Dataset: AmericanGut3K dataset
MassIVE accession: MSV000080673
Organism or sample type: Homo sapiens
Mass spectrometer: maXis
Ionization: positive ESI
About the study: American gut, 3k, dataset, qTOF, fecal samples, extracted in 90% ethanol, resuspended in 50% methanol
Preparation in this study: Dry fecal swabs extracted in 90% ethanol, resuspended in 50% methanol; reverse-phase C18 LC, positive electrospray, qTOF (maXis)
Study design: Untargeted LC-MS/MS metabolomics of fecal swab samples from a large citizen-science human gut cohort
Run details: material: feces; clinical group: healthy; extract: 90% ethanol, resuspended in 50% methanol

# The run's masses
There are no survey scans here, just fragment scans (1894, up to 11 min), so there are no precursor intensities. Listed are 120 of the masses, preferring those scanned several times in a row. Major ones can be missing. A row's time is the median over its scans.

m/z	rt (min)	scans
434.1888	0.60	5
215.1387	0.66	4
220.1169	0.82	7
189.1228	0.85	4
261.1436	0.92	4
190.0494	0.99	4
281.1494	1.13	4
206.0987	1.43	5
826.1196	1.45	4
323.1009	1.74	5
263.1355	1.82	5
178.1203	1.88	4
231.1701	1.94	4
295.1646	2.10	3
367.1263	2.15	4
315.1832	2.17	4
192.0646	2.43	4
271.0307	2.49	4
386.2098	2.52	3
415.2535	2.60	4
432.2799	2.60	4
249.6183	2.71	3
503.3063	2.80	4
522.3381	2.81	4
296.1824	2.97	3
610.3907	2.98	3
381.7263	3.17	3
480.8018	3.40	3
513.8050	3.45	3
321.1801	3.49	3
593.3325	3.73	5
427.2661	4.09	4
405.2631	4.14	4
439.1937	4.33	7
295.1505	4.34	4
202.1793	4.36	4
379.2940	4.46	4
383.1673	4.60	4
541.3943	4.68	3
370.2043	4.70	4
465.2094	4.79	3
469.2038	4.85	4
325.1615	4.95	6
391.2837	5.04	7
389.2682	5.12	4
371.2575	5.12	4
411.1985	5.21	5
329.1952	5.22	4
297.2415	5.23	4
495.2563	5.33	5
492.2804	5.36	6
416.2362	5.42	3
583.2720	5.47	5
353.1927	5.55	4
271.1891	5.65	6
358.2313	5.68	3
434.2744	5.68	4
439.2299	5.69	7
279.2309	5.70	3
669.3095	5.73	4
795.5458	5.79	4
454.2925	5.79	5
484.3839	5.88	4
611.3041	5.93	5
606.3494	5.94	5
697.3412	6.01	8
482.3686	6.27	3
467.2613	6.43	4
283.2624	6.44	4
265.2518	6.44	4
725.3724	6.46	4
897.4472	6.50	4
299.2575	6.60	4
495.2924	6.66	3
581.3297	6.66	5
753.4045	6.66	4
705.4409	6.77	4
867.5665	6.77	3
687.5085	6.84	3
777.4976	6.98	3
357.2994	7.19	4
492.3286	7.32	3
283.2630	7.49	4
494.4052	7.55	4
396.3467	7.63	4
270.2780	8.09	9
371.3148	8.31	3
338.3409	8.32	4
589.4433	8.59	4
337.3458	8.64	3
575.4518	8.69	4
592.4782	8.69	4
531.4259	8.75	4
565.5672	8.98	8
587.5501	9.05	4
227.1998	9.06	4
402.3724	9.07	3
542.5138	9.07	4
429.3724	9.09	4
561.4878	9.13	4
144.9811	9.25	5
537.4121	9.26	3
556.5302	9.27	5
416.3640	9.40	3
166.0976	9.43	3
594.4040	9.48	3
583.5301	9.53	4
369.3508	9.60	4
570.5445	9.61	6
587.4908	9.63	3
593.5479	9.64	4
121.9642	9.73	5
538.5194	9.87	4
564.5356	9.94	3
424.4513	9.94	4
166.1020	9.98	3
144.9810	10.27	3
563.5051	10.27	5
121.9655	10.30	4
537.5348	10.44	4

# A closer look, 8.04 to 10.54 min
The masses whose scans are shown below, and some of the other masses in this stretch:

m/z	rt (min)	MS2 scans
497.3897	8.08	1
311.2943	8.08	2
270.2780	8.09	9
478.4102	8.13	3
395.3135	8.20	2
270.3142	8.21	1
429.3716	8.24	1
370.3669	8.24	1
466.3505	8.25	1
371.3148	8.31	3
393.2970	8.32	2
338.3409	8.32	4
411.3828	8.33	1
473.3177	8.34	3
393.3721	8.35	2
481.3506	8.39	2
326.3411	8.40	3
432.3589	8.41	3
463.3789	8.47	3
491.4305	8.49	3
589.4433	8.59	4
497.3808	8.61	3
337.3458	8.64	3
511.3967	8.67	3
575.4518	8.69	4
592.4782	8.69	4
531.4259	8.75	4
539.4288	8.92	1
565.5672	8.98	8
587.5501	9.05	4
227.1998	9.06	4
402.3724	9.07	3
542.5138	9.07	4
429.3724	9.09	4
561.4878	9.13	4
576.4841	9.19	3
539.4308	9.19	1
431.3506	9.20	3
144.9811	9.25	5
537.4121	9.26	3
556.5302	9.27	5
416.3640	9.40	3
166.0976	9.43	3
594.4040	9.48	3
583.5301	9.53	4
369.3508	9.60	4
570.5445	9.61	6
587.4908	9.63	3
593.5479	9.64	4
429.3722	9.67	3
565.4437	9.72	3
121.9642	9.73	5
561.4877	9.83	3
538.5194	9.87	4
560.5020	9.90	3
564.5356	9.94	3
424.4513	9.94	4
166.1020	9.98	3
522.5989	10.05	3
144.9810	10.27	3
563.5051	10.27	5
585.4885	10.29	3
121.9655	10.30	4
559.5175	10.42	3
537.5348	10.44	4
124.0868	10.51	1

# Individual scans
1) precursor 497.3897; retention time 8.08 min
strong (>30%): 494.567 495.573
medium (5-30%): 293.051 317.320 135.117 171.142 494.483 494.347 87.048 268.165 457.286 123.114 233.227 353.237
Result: Low-mass fragments fit 135.117 C10H15+.

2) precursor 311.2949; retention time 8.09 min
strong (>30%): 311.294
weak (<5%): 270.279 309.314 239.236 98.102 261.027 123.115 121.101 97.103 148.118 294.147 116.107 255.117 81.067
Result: Best ion formula, uncertain: C20H39O2+. A better scan would help confirm this.

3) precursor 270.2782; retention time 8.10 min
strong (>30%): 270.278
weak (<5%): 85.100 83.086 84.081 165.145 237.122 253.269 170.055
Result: Ion formula C17H36NO+; adduct and structure open. A better scan would help confirm this. (p = 0.97).
Annotated peaks:
83.086: C6H11+ loss of C11H25NO
84.081: C5H10N+ loss of C12H26O
85.100: C6H13+ loss of C11H23NO
270.278: C17H36NO+ precursor
Candidates for C17H35NO [M+H]+, with the chance of each:
0.20 1-deoxymethyl-3-dehydrosphinganine, CCCCCCCCCCCCCCCC(=O)CN
0.80 none of these

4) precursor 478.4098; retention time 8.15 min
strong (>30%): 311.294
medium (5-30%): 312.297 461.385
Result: Ion formula C26H56NO6+; adduct and structure open. Some main peaks are unassigned, so the spectrum may be mixed.

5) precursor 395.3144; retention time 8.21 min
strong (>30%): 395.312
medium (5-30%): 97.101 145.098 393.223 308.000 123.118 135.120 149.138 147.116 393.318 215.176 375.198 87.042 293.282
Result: Best ion formula, uncertain: C24H43O4+.

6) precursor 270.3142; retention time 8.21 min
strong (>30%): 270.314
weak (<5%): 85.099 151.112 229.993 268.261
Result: Best ion formula, uncertain: C18H40N+. A better scan would help confirm this.

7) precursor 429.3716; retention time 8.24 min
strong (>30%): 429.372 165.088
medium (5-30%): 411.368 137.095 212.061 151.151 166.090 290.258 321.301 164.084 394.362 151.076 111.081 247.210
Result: Best ion formula, uncertain: C29H49O2+.

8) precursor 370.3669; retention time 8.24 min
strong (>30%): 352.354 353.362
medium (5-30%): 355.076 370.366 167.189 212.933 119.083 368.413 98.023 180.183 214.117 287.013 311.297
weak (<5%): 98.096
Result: Ion formula C23H48NO2+; adduct and structure open.

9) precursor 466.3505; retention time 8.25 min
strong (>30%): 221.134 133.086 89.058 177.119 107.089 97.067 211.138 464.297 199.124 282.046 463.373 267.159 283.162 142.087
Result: Best ion formula, uncertain: C27H48NO5+. A better scan would help confirm this.

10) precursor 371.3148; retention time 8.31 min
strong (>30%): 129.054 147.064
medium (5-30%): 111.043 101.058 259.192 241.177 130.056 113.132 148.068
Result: Ion formula C22H43O4+; adduct and structure open. A better scan would help confirm this. (p = 0.97).
Annotated peaks:
111.043: C6H7O2+
113.132: C8H17+
129.054: C6H9O3+
147.064: C6H11O4+

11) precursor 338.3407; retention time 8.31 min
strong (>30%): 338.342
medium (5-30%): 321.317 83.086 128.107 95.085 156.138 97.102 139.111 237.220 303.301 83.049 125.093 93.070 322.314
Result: Ion formula C22H44NO+; adduct and structure open.

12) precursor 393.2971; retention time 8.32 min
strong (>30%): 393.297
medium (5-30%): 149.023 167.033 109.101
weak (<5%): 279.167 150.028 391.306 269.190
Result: Best ion formula, uncertain: C22H42NaO4+.

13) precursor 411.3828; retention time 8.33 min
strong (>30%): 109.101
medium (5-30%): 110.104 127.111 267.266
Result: Ion formula C26H51O3+; adduct and structure open. A better scan would help confirm this. (p = 0.93).
Annotated peaks:
109.101: C8H13+
127.111: C8H15O+

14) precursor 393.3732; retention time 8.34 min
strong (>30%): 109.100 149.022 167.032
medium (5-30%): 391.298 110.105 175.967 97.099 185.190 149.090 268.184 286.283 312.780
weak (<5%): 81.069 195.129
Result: Best ion formula, uncertain: C26H49O2+. A better scan would help confirm this.

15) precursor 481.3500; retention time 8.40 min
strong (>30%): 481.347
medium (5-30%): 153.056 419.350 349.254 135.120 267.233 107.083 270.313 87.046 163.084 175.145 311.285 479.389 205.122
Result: Best ion formula, uncertain: C26H50NaO6+. Another ion of the same compound would help confirm this.

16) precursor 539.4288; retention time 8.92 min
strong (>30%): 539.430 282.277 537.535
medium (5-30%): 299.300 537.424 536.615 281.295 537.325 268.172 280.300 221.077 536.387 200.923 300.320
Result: Best ion formula, uncertain: C32H59O6+. This spectrum alone may not be enough to confirm it. Some main peaks are unassigned, so the spectrum may be mixed.

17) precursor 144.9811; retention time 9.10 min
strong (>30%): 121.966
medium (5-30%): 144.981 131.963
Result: Reads as inorganic or metal-containing ion. (p = 0.80)

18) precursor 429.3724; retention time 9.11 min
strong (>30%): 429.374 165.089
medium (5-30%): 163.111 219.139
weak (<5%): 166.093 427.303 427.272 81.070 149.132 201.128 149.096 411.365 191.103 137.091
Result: Low-mass fragments fit 163.111 C11H15O+, 149.132 C11H17+, 149.096 C10H13O+, 81.070 C6H9+.

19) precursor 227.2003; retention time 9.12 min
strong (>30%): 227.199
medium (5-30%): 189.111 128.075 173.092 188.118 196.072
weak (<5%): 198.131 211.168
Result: Ion formula C14H27O2+; adduct and structure open. A better scan would help confirm this.

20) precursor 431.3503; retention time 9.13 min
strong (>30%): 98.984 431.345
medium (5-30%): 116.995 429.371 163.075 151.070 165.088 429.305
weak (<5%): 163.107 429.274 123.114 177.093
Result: Ion formula C28H47O3+; adduct and structure open. A better scan would help confirm this. Some main peaks are unassigned, so the spectrum may be mixed.

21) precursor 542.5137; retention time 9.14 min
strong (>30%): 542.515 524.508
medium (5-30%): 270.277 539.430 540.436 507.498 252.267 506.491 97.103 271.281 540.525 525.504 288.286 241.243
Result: Ion formula C33H68NO4+; adduct and structure open.

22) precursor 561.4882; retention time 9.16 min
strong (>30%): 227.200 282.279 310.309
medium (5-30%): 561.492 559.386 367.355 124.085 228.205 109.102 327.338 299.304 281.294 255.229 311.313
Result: Best ion formula, uncertain: C36H65O4+. A better scan would help confirm this.

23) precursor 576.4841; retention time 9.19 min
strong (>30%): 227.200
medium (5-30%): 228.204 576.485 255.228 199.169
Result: Tentatively CCCCCCCCCCCC(=O)OCCOCCOCCOCCOC(=O)CCCCCCCCCCC or a related isomer (C32H62O7, [M+NH4]+). (p = 0.66). Class: Glycerolipids.
Annotated peaks:
199.169: C12H23O2+
227.200: C14H27O2+
576.485: C32H66NO7+ precursor

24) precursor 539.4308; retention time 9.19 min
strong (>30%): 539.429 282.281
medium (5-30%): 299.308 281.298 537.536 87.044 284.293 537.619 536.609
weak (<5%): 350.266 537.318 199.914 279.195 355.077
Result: Best ion formula, uncertain: C32H59O6+. This spectrum alone may not be enough to confirm it.

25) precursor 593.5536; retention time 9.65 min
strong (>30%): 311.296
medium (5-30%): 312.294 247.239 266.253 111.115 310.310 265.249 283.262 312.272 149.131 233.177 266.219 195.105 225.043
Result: Unknown.

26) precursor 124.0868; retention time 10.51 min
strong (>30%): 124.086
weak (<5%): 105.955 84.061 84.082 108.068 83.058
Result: Best ion formula, uncertain: C6H10N3+.

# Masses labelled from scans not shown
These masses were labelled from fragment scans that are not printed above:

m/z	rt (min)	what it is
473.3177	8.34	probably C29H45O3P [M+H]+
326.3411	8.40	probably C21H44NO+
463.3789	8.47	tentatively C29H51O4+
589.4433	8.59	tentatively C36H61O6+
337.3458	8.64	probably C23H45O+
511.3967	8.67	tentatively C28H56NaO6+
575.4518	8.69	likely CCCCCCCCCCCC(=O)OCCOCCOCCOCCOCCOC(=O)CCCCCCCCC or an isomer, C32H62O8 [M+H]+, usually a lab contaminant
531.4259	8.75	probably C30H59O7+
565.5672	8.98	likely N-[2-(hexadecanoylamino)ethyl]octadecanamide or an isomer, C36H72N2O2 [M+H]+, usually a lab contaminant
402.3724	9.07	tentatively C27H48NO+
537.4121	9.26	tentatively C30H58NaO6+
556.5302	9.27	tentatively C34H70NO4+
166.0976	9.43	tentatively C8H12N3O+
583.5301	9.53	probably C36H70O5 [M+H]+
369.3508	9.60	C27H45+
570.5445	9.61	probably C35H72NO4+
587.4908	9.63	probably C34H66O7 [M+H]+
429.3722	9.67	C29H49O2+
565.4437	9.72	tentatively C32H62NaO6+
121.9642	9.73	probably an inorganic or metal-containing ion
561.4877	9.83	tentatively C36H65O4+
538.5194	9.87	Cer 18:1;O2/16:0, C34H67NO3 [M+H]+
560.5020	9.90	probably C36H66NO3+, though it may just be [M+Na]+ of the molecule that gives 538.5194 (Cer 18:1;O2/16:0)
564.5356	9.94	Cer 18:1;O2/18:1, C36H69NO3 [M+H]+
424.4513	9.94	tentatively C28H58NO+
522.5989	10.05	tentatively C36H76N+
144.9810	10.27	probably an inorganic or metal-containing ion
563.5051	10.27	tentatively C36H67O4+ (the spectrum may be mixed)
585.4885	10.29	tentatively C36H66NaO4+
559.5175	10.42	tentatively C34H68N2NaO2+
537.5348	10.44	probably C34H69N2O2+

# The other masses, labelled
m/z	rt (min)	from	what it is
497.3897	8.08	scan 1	no label
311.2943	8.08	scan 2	tentatively C20H39O2+
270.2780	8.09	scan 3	probably C17H36NO+
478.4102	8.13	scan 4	probably C26H56NO6+ (the spectrum may be mixed)
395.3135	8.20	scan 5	tentatively C24H43O4+
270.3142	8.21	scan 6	tentatively C18H40N+
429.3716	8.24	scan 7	tentatively C29H49O2+
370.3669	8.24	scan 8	probably C23H48NO2+
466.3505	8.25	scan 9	tentatively C27H48NO5+
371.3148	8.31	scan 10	probably C22H43O4+
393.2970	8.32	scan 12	tentatively C22H42NaO4+
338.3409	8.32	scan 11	probably C22H44NO+
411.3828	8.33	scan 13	probably C26H51O3+
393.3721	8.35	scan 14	tentatively C26H49O2+
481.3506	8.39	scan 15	tentatively C26H50NaO6+
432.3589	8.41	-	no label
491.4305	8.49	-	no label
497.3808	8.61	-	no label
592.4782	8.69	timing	probably [M+NH4]+ of the molecule that gives 575.4518 (C32H62O8), usually a lab contaminant
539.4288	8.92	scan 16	tentatively C32H59O6+ (the spectrum may be mixed)
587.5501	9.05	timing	probably [M+Na]+ of the molecule that gives 565.5672 (likely N-[2-(hexadecanoylamino)ethyl]octadecanamide or an isomer), usually a lab contaminant
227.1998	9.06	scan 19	probably C14H27O2+
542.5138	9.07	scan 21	probably C33H68NO4+
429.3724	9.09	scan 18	no label
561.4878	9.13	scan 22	tentatively C36H65O4+
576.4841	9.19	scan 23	tentatively CCCCCCCCCCCC(=O)OCCOCCOCCOCCOC(=O)CCCCCCCCCCC or an isomer, C32H62O7 [M+NH4]+, usually a lab contaminant
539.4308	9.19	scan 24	tentatively C32H59O6+
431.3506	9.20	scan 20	probably C28H47O3+ (the spectrum may be mixed)
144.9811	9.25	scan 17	probably an inorganic or metal-containing ion
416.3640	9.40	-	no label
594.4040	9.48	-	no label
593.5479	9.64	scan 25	no label
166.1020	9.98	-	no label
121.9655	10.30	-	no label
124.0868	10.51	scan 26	tentatively C6H10N3+

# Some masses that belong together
- At 8.69 min, 2 masses probably come from one molecule, likely CCCCCCCCCCCC(=O)OCCOCCOCCOCCOCCOC(=O)CCCCCCCCC or an isomer (C32H62O8), usually a lab contaminant: 575.4518 [M+H]+ and 592.4782 [M+NH4]+.
- At 8.98 min, 2 masses probably come from one molecule, likely N-[2-(hexadecanoylamino)ethyl]octadecanamide or an isomer (C36H72N2O2), usually a lab contaminant: 565.5672 [M+H]+ and 587.5501 [M+Na]+.